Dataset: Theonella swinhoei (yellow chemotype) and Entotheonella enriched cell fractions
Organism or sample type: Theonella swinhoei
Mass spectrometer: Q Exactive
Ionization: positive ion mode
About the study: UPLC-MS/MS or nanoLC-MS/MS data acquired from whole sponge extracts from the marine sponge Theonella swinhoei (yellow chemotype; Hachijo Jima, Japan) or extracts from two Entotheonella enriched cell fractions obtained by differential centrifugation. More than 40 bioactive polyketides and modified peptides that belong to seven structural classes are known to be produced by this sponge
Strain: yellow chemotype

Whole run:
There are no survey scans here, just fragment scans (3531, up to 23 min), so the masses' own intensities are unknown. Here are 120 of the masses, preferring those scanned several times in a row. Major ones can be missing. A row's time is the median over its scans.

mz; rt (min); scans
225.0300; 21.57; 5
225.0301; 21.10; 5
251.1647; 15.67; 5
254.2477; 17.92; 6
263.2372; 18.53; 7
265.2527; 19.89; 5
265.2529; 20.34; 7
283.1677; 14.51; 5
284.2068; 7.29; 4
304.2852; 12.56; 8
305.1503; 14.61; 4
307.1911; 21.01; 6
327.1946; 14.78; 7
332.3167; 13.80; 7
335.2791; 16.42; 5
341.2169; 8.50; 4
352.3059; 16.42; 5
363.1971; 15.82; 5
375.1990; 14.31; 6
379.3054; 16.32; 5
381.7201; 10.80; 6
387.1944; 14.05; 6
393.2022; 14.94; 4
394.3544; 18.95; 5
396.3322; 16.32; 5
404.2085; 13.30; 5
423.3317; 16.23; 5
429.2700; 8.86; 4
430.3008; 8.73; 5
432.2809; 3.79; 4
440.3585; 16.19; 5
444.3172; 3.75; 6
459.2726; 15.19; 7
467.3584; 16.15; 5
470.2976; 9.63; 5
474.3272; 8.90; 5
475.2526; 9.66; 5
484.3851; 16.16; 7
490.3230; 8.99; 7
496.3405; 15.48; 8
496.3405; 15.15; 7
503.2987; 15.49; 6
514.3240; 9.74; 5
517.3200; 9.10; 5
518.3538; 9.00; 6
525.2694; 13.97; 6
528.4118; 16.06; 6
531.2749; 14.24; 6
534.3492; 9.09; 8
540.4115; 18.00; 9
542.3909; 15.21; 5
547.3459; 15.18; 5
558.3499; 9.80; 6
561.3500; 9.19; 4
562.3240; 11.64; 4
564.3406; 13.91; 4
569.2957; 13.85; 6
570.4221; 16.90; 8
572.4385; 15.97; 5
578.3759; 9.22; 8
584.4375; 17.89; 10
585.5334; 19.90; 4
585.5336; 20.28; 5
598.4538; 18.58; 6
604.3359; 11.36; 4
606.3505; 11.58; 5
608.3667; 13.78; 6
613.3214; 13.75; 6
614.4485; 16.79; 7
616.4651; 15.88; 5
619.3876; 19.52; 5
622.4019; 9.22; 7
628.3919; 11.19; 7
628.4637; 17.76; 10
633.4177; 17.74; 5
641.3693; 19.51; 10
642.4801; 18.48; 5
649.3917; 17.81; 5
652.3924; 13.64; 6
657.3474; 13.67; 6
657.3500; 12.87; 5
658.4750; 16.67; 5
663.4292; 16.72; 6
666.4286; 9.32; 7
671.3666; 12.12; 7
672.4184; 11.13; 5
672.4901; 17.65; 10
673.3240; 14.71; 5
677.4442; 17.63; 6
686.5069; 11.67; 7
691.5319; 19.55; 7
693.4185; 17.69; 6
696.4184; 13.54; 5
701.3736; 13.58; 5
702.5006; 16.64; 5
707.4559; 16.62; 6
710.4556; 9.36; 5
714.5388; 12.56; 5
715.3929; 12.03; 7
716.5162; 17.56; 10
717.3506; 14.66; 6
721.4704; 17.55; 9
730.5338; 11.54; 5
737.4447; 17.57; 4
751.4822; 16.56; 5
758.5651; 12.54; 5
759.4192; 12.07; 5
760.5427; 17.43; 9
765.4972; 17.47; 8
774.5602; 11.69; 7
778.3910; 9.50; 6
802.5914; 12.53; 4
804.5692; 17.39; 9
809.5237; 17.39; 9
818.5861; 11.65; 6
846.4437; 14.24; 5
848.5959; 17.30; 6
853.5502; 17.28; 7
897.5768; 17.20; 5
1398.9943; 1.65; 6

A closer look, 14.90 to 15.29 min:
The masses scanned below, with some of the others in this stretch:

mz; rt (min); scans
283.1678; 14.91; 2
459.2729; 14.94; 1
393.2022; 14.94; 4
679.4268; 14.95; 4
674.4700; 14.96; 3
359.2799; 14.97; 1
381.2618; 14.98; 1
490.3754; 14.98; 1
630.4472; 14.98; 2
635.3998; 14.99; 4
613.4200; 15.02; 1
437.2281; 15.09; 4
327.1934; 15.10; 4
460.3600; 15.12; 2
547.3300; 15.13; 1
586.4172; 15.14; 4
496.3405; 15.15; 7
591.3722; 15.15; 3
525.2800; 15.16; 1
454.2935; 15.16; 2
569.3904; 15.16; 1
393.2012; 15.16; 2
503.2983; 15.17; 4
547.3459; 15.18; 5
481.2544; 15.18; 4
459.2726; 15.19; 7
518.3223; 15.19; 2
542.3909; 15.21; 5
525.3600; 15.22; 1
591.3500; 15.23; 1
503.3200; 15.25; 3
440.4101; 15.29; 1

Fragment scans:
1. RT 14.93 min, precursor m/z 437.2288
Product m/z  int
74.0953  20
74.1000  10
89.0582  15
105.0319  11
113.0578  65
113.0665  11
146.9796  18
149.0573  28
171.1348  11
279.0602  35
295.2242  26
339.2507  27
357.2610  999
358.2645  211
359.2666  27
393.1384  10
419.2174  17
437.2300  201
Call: Likely formula C18H39O8P ([M+Na]+, ion C18H39NaO8P+).
Structure candidates for C18H39O8P [M+Na]+, most likely first: CCCCCCCCCCOCCOCCOCCOCCOP(=O)(O)O: 48% | none of these: 52%
Assigned peaks: m/z 437.2300 C18H39NaO8P+ (precursor) | m/z 357.2610 C18H38NaO5+ (loss of HPO3) | m/z 113.0578 C4H10NaO2+

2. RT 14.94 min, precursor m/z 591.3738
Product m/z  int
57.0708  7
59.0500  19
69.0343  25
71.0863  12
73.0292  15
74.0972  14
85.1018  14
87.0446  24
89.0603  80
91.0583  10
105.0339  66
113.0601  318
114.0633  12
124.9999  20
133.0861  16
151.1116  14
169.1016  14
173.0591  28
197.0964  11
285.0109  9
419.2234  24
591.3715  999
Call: [M+Na]+ of C28H56O11; best candidate, uncertain: CCCCCCCCC(=O)OCCOCCOCCOCCOCCOCCOCCOCCOCCOC. This ion alone may not settle the call.
Assigned peaks: m/z 591.3715 C28H56NaO11+ (precursor) | m/z 169.1016 C13H13+ | m/z 151.1116 C10H15O+ | m/z 113.0601 C6H9O2+ | m/z 105.0339 C7H5O+ | m/z 89.0603 C4H9O2+ | m/z 87.0446 C4H7O2+ | m/z 85.1018 C6H13+ | m/z 73.0292 C3H5O2+ | m/z 69.0343 C4H5O+ | m/z 59.0500 C3H7O+

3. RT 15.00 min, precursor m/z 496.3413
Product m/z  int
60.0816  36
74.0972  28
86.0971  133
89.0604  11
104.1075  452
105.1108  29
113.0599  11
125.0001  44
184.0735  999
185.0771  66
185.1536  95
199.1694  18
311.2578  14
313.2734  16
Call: lysophosphatidylcholine; LPC 16:0; C24H50NO7P; [M+H]+. The spectrum gives chain length, not branching or attachment site.
Assigned peaks: m/z 185.1536 C11H21O2+ | m/z 184.0735 C5H15NO4P+ | m/z 125.0001 C2H6O4P+ | m/z 104.1075 C5H14NO+ | m/z 86.0971 C5H12N+

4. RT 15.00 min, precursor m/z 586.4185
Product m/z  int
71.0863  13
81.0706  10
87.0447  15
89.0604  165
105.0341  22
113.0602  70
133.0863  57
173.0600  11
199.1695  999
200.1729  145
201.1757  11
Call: Comes out with scan 2, and together they fit one molecule, C28H56O11, as [M+Na]+ there and [M+NH4]+ here. Without that clue: Likely CCCCCCCCCC(=O)OCCOCCOCCOCCOCCOCCOCCOCCOCCO (C28H56O11, [M+NH4]+).
Structure candidates for C28H56O11 [M+NH4]+, most likely first: CCCCCCCCCC(=O)OCCOCCOCCOCCOCCOCCOCCOCCOCCO: 71% | none of these: 29%
Assigned peaks: m/z 199.1695 C12H23O2+ | m/z 113.0602 C6H9O2+ | m/z 89.0604 C4H9O2+

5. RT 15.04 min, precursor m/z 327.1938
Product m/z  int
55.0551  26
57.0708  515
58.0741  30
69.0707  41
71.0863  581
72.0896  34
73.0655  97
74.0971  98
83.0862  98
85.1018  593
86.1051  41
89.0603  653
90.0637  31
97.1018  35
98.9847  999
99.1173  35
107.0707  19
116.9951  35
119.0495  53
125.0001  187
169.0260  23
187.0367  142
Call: Likely 2-(2-decoxyethoxy)ethyl dihydrogen phosphate, CCCCCCCCCCOCCOCCOP(=O)(O)O or a close isomer (C14H31O6P, [M+H]+).
Assigned peaks: m/z 187.0367 C4H12O6P+ (loss of C10H20) | m/z 125.0001 C2H6O4P+ | m/z 119.0495 C8H7O+ | m/z 98.9847 H4O4P+ | m/z 89.0603 C4H9O2+ | m/z 85.1018 C6H13+ | m/z 83.0862 C6H11+ | m/z 73.0655 C4H9O+ | m/z 71.0863 C5H11+ | m/z 69.0707 C5H9+ | m/z 57.0708 C4H9+

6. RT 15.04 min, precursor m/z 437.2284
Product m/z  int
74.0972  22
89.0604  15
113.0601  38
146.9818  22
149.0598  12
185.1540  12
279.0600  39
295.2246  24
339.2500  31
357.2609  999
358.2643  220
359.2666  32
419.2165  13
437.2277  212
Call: Likely formula C18H39O8P ([M+Na]+, ion C18H39NaO8P+).
Structure candidates for C18H39O8P [M+Na]+, most likely first: CCCCCCCCCCOCCOCCOCCOCCOP(=O)(O)O: 48% | none of these: 52%
Assigned peaks: m/z 437.2277 C18H39NaO8P+ (precursor) | m/z 357.2609 C18H38NaO5+ (loss of HPO3)

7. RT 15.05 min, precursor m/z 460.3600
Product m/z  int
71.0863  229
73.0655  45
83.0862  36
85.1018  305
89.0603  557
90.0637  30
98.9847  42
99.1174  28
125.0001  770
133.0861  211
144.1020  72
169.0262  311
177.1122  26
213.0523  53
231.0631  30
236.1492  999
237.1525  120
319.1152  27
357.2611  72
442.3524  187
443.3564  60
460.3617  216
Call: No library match. No formula scored well. Losses from the precursor: H2O to 442.3524. By mass alone: 89.0603 C4H9O2+, 85.1018 C6H13+, 71.0863 C5H11+. Commonly read as 89.0603 (polyethylene glycol unit), though other structures fit.

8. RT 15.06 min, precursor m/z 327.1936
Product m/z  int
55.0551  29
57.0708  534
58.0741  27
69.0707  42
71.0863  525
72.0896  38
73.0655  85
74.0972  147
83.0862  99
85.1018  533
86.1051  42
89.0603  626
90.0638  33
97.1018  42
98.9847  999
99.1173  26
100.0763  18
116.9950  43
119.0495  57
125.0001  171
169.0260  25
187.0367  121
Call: Likely 2-(2-decoxyethoxy)ethyl dihydrogen phosphate, CCCCCCCCCCOCCOCCOP(=O)(O)O or a close isomer (C14H31O6P, [M+H]+).
Assigned peaks: m/z 187.0367 C4H12O6P+ (loss of C10H20) | m/z 125.0001 C2H6O4P+ | m/z 119.0495 C8H7O+ | m/z 98.9847 H4O4P+ | m/z 97.1018 C7H13+ | m/z 89.0603 C4H9O2+ | m/z 85.1018 C6H13+ | m/z 83.0862 C6H11+ | m/z 73.0655 C4H9O+ | m/z 71.0863 C5H11+ | m/z 69.0707 C5H9+ | m/z 57.0708 C4H9+

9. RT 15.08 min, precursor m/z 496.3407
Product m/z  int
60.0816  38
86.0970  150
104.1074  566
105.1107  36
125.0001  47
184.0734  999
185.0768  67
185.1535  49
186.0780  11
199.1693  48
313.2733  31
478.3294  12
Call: Level 3: LPC 16:0 | C24H50NO7P | [M+H]+.
Assigned peaks: m/z 199.1693 C12H23O2+ | m/z 185.1535 C11H21O2+ | m/z 184.0734 C5H15NO4P+ | m/z 125.0001 C2H6O4P+ | m/z 104.1074 C5H14NO+ | m/z 86.0970 C5H12N+

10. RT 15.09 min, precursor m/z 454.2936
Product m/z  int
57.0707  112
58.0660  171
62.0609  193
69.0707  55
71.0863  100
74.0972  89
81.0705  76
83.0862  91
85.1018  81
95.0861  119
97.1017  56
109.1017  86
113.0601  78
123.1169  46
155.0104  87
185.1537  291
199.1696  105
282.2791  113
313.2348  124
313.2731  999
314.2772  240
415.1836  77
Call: [M+H]+ of LPE 16:0, C21H44NO7P (rule-based lipid annotation). The spectrum gives chain length, not branching or attachment site.
Assigned peaks: m/z 282.2791 C18H36NO+ (loss of C3H9O6P) | m/z 199.1696 C12H23O2+ | m/z 185.1537 C11H21O2+ | m/z 155.0104 C3H8O5P+ | m/z 123.1169 C9H15+ | m/z 113.0601 C6H9O2+ | m/z 109.1017 C8H13+ | m/z 97.1017 C7H13+ | m/z 95.0861 C7H11+ | m/z 85.1018 C6H13+ | m/z 83.0862 C6H11+ | m/z 81.0705 C6H9+ | m/z 74.0972 C4H12N+ | m/z 71.0863 C5H11+ | m/z 69.0707 C5H9+ | m/z 62.0609 C2H8NO+ | m/z 58.0660 C3H8N+ | m/z 57.0707 C4H9+

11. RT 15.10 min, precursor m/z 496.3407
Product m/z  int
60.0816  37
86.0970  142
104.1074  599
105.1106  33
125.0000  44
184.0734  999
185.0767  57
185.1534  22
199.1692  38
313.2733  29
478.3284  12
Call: lysophosphatidylcholine; LPC 16:0; C24H50NO7P; [M+H]+. Branching and the place of the chain on the backbone are not determined.
Assigned peaks: m/z 184.0734 C5H15NO4P+ | m/z 125.0000 C2H6O4P+ | m/z 104.1074 C5H14NO+ | m/z 86.0970 C5H12N+

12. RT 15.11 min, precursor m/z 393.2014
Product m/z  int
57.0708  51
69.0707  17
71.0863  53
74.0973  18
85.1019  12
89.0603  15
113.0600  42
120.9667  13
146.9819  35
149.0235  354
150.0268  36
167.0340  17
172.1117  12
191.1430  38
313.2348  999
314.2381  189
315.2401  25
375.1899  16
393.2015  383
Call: Likely formula C16H35O7P ([M+Na]+, ion C16H35NaO7P+). Likely class: Organic phosphoric acids and derivatives.
Structure candidates for C16H35O7P [M+Na]+, most likely first: 2-[2-(2-decoxyethoxy)ethoxy]ethyl dihydrogen phosphate, CCCCCCCCCCOCCOCCOCCOP(=O)(O)O (in silico): 16% | CCCCCC(CCC)COCCOCCOCCOP(=O)(O)O (in silico): 3% | none of these: 81%
Assigned peaks: m/z 393.2015 C16H35NaO7P+ (precursor) | m/z 313.2348 C16H34NaO4+ (loss of HPO3) | m/z 113.0600 C6H9O2+ | m/z 71.0863 C5H11+ | m/z 57.0708 C4H9+

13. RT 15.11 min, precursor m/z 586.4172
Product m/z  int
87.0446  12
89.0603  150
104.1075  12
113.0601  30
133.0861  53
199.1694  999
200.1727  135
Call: Elutes with scan 2, and together they fit one molecule, C28H56O11, as [M+Na]+ there and [M+NH4]+ here. Without that clue: Likely CCCCCCCCCC(=O)OCCOCCOCCOCCOCCOCCOCCOCCOCCO (C28H56O11, [M+NH4]+). Likely class: Fatty Acyls.
Structure candidates for C28H56O11 [M+NH4]+, most likely first: CCCCCCCCCC(=O)OCCOCCOCCOCCOCCOCCOCCOCCOCCO: 72% | none of these: 28%
Assigned peaks: m/z 199.1694 C12H23O2+ | m/z 89.0603 C4H9O2+

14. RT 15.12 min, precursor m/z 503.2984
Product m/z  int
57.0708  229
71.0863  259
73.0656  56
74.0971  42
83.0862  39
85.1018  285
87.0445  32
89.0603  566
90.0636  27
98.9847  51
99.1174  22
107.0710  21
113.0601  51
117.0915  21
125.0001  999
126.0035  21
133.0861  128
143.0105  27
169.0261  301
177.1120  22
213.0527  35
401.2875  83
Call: [M+H]+ of C22H47O10P; a weak lead is CCCCCCCCCCOCCOCCOCCOCCOCCOCCOP(=O)(O)O or something close to it.
Assigned peaks: m/z 169.0261 C4H10O5P+ | m/z 125.0001 C2H6O4P+ | m/z 113.0601 C6H9O2+ | m/z 98.9847 H4O4P+ | m/z 89.0603 C4H9O2+ | m/z 85.1018 C6H13+ | m/z 73.0656 C4H9O+ | m/z 71.0863 C5H11+ | m/z 57.0708 C4H9+

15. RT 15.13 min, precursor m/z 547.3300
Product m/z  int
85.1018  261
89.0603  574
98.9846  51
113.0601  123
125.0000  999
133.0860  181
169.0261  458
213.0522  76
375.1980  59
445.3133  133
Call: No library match. No formula scored well. By mass alone: 89.0603 C4H9O2+, 85.1018 C6H13+. Commonly read as 89.0603 (polyethylene glycol unit), though other structures fit.

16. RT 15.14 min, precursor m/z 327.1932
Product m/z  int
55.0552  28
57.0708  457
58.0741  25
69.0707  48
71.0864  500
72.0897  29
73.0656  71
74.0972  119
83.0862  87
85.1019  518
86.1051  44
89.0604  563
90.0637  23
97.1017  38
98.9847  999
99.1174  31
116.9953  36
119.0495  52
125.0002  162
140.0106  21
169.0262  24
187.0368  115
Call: Likely 2-(2-decoxyethoxy)ethyl dihydrogen phosphate, CCCCCCCCCCOCCOCCOP(=O)(O)O or a close isomer (C14H31O6P, [M+H]+).
Assigned peaks: m/z 187.0368 C4H12O6P+ (loss of C10H20) | m/z 125.0002 C2H6O4P+ | m/z 119.0495 C8H7O+ | m/z 98.9847 H4O4P+ | m/z 89.0604 C4H9O2+ | m/z 85.1019 C6H13+ | m/z 83.0862 C6H11+ | m/z 73.0656 C4H9O+ | m/z 71.0864 C5H11+ | m/z 69.0707 C5H9+ | m/z 57.0708 C4H9+

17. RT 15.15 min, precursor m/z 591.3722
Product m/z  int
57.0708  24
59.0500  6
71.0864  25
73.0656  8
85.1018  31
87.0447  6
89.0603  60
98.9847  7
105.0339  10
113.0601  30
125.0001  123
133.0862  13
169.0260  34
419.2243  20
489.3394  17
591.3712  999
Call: Comes out with scan 4, and together they fit one molecule, C28H56O11, as [M+NH4]+ there and [M+Na]+ here. [M+Na]+ of C28H56O11; best candidate, uncertain: CCCCCCCCCC(=O)OCCOCCOCCOCCOCCOCCOCCOCCOCCO. This ion alone may not settle the call.
Assigned peaks: m/z 591.3712 C28H56NaO11+ (precursor) | m/z 489.3394 C24H50NaO8+ (loss of C4H6O3) | m/z 113.0601 C6H9O2+ | m/z 105.0339 C7H5O+ | m/z 89.0603 C4H9O2+ | m/z 87.0447 C4H7O2+ | m/z 85.1018 C6H13+ | m/z 73.0656 C4H9O+ | m/z 71.0864 C5H11+ | m/z 59.0500 C3H7O+ | m/z 57.0708 C4H9+

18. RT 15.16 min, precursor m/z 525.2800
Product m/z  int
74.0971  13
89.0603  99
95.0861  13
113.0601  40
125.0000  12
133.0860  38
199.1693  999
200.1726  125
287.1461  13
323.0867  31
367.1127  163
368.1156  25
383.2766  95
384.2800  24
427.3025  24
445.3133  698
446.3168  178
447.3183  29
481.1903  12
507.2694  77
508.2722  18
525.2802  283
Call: Elutes with scan 14, and the two masses fit one molecule, C22H47O10P, as [M+H]+ there and [M+Na]+ here. [M+Na]+ of C22H47O10P; a weak lead is CCCCCCCCCCOCCOCCOCCOCCOCCOCCOP(=O)(O)O or something close to it. This scan alone may not settle the call.
Assigned peaks: m/z 525.2802 C22H47NaO10P+ (precursor) | m/z 507.2694 C22H45NaO9P+ (loss of H2O) | m/z 445.3133 C22H46NaO7+ (loss of HPO3) | m/z 383.2766 C20H40NaO5+ (loss of C2H7O5P) | m/z 367.1127 C12H25NaO9P+ (loss of C10H22O) | m/z 199.1693 C12H23O2+ | m/z 113.0601 C6H9O2+ | m/z 89.0603 C4H9O2+

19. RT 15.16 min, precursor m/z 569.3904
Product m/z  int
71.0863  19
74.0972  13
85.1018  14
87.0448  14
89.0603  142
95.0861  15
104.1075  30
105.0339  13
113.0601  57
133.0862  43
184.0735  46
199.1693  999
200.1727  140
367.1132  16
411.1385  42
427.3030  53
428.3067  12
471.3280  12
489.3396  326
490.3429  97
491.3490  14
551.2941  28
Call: Comes out with scan 4, and together they fit one molecule, C28H56O11, as [M+NH4]+ there and [M+H]+ here. [M+H]+ of C28H56O11; best candidate, uncertain: CCCCCCCCCC(=O)OCCOCCOCCOCCOCCOCCOCCOCCOCCO.
Structure candidates for C28H56O11 [M+H]+, most likely first: CCCCCCCCCC(=O)OCCOCCOCCOCCOCCOCCOCCOCCOCCO: 63% | none of these: 37%
Assigned peaks: m/z 199.1693 C12H23O2+ | m/z 113.0601 C6H9O2+ | m/z 89.0603 C4H9O2+

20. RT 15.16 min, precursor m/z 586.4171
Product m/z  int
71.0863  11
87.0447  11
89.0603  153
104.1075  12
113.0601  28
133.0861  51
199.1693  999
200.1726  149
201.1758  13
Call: This mass peaks at the same time as that of scan 2, and together they fit one molecule, C28H56O11, as [M+Na]+ there and [M+NH4]+ here. Without that clue: Likely CCCCCCCCCC(=O)OCCOCCOCCOCCOCCOCCOCCOCCOCCO (C28H56O11, [M+NH4]+).
Structure candidates for C28H56O11 [M+NH4]+, most likely first: CCCCCCCCCC(=O)OCCOCCOCCOCCOCCOCCOCCOCCOCCO: 72% | none of these: 28%
Assigned peaks: m/z 199.1693 C12H23O2+ | m/z 89.0603 C4H9O2+

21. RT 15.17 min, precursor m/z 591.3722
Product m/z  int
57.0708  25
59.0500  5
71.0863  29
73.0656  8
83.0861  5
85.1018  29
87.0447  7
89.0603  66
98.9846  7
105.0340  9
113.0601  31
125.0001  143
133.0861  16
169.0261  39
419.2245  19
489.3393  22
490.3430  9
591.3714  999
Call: Elutes with scan 4, and the two masses fit one molecule, C28H56O11, as [M+NH4]+ there and [M+Na]+ here. [M+Na]+ of C28H56O11; best candidate, uncertain: CCCCCCCCCC(=O)OCCOCCOCCOCCOCCOCCOCCOCCOCCO. This ion alone may not settle the call.
Assigned peaks: m/z 591.3714 C28H56NaO11+ (precursor) | m/z 489.3393 C24H50NaO8+ (loss of C4H6O3) | m/z 113.0601 C6H9O2+ | m/z 105.0340 C7H5O+ | m/z 89.0603 C4H9O2+ | m/z 87.0447 C4H7O2+ | m/z 85.1018 C6H13+ | m/z 73.0656 C4H9O+ | m/z 71.0863 C5H11+ | m/z 57.0708 C4H9+

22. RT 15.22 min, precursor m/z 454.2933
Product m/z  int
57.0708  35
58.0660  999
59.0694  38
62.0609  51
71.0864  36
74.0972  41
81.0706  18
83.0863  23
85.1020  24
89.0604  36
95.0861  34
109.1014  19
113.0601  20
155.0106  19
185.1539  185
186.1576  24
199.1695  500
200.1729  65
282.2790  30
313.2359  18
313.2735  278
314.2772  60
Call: Ion formula probably C21H45NO7P+.
Structure candidates for C21H44NO7P [M+H]+, most likely first: CCC(C)CCCCCCCCCCC(=O)OCC(O)COP(=O)(O)OCCNC: 38% | none of these: 62%
Assigned peaks: m/z 313.2735 C19H37O3+ (loss of C2H8NO4P) | m/z 199.1695 C12H23O2+ | m/z 185.1539 C11H21O2+ | m/z 74.0972 C4H12N+ | m/z 62.0609 C2H8NO+ | m/z 58.0660 C3H8N+

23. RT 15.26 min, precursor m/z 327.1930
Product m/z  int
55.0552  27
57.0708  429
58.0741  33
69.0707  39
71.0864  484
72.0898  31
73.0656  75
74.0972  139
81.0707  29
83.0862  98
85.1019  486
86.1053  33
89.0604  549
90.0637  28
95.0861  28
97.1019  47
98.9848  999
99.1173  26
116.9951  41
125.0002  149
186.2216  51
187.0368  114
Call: Likely 2-(2-decoxyethoxy)ethyl dihydrogen phosphate, CCCCCCCCCCOCCOCCOP(=O)(O)O or a close isomer (C14H31O6P, [M+H]+).
Assigned peaks: m/z 187.0368 C4H12O6P+ (loss of C10H20) | m/z 125.0002 C2H6O4P+ | m/z 98.9848 H4O4P+ | m/z 97.1019 C7H13+ | m/z 89.0604 C4H9O2+ | m/z 85.1019 C6H13+ | m/z 83.0862 C6H11+ | m/z 73.0656 C4H9O+ | m/z 71.0864 C5H11+ | m/z 57.0708 C4H9+

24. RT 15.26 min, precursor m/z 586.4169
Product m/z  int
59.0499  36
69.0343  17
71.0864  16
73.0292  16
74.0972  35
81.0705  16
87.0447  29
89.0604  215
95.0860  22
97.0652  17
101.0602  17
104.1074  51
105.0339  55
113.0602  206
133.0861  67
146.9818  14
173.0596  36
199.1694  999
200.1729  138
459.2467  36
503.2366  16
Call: This mass peaks at the same time as that of scan 2, and the two masses fit one molecule, C28H56O11, as [M+Na]+ there and [M+NH4]+ here. From this scan alone: [M+NH4]+ of C28H56O11; best candidate, uncertain: CCCCCCCCCC(=O)OCCOCCOCCOCCOCCOCCOCCOCCOCCO. Likely class: Fatty Acyls.
Structure candidates for C28H56O11 [M+NH4]+, most likely first: CCCCCCCCCC(=O)OCCOCCOCCOCCOCCOCCOCCOCCOCCO: 69% | none of these: 31%
Assigned peaks: m/z 199.1694 C12H23O2+ | m/z 113.0602 C6H9O2+ | m/z 105.0339 C7H5O+ | m/z 89.0604 C4H9O2+

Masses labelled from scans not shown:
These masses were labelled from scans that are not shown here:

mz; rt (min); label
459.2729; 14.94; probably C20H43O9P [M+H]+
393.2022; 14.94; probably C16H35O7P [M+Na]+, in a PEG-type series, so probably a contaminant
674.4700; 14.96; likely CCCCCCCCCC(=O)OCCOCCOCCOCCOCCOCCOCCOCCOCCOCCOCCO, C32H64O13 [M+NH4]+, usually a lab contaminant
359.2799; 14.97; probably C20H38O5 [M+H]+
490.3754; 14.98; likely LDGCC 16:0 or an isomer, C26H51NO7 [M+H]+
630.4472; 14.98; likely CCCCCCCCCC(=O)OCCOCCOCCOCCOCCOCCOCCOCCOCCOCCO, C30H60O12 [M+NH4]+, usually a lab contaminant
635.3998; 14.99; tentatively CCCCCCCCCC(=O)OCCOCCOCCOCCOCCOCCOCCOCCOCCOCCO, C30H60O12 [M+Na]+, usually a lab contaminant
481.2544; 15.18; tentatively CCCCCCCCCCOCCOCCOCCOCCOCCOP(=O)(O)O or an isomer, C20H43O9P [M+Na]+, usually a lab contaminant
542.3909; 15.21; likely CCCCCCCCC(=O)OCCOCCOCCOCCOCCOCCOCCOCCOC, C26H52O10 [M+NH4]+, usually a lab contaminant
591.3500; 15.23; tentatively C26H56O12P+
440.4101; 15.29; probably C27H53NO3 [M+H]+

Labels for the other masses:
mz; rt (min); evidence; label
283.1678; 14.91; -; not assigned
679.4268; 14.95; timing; probably [M+Na]+ of the molecule that gives 674.4700 (C32H64O13), usually a lab contaminant
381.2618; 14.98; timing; probably [M+Na]+ of the molecule that gives 359.2799 (C20H38O5)
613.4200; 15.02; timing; probably [M+H]+ of the molecule that gives 630.4472 (C30H60O12), usually a lab contaminant
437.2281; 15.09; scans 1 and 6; probably C18H39O8P [M+Na]+, in a PEG-type series, so probably a contaminant
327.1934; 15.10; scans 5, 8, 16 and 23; likely 2-(2-decoxyethoxy)ethyl dihydrogen phosphate or an isomer, C14H31O6P [M+H]+
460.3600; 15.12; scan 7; not assigned
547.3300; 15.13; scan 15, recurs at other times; not assigned (perhaps background, or a peak's tail)
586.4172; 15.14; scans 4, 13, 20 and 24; likely CCCCCCCCCC(=O)OCCOCCOCCOCCOCCOCCOCCOCCOCCO, C28H56O11 [M+NH4]+, usually a lab contaminant
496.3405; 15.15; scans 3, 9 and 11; LPC 16:0, C24H50NO7P [M+H]+
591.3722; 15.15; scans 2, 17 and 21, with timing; tentatively CCCCCCCCC(=O)OCCOCCOCCOCCOCCOCCOCCOCCOCCOC, C28H56O11 [M+Na]+, usually a lab contaminant, though it may just be [M+Na]+ of the molecule that gives 586.4172 (likely CCCCCCCCCC(=O)OCCOCCOCCOCCOCCOCCOCCOCCOCCO), usually a lab contaminant
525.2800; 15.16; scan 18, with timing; probably [M+Na]+ of the molecule that gives 503.2983 (tentatively CCCCCCCCCCOCCOCCOCCOCCOCCOCCOP(=O)(O)O or an isomer), usually a lab contaminant
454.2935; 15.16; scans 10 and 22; LPE 16:0, C21H44NO7P [M+H]+
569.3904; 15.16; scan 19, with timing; probably [M+H]+ of the molecule that gives 586.4172 (likely CCCCCCCCCC(=O)OCCOCCOCCOCCOCCOCCOCCOCCOCCO), usually a lab contaminant
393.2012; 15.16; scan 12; probably C16H35O7P [M+Na]+, in a PEG-type series, so probably a contaminant
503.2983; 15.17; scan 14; tentatively CCCCCCCCCCOCCOCCOCCOCCOCCOCCOP(=O)(O)O or an isomer, C22H47O10P [M+H]+, usually a lab contaminant
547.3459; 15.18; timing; probably [M+Na]+ of the molecule that gives 542.3909 (likely CCCCCCCCC(=O)OCCOCCOCCOCCOCCOCCOCCOCCOC), usually a lab contaminant
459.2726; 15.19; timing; probably [M+H]+ of the molecule that gives 481.2544 (tentatively CCCCCCCCCCOCCOCCOCCOCCOCCOP(=O)(O)O or an isomer), usually a lab contaminant
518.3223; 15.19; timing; probably [M+Na]+ of the molecule that gives 496.3405 (LPC 16:0)
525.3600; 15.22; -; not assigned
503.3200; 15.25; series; likely an ethoxylated polymer, one of a series 44.026 Da apart in neutral mass

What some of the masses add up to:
- At 14.96 min, 2 masses probably come from one molecule, likely CCCCCCCCCC(=O)OCCOCCOCCOCCOCCOCCOCCOCCOCCOCCOCCO (C32H64O13), usually a lab contaminant: 674.4700 [M+NH4]+ and 679.4268 [M+Na]+.
- At 14.97 min, 2 masses probably come from one molecule, C20H38O5: 359.2799 [M+H]+ and 381.2618 [M+Na]+.
- At 14.98 min, 2 masses probably come from one molecule, likely CCCCCCCCCC(=O)OCCOCCOCCOCCOCCOCCOCCOCCOCCOCCO (C30H60O12), usually a lab contaminant: 630.4472 [M+NH4]+ and 613.4200 [M+H]+.
- At 15.14 min, 2 masses probably come from one molecule, likely CCCCCCCCCC(=O)OCCOCCOCCOCCOCCOCCOCCOCCOCCO (C28H56O11), usually a lab contaminant: 586.4172 [M+NH4]+ and 569.3904 [M+H]+.
- At 15.15 min, 2 masses probably come from one molecule, LPC 16:0 (C24H50NO7P): 496.3405 [M+H]+ and 518.3223 [M+Na]+.
- At 15.17 min, 2 masses probably come from one molecule, tentatively CCCCCCCCCCOCCOCCOCCOCCOCCOCCOP(=O)(O)O or an isomer (C22H47O10P), usually a lab contaminant: 503.2983 [M+H]+ and 525.2800 [M+Na]+.
- At 15.18 min, 2 masses probably come from one molecule, tentatively CCCCCCCCCCOCCOCCOCCOCCOCCOP(=O)(O)O or an isomer (C20H43O9P), usually a lab contaminant: 481.2544 [M+Na]+ and 459.2726 [M+H]+.
- At 15.21 min, 2 masses probably come from one molecule, likely CCCCCCCCC(=O)OCCOCCOCCOCCOCCOCCOCCOCCOC (C26H52O10), usually a lab contaminant: 542.3909 [M+NH4]+ and 547.3459 [M+Na]+.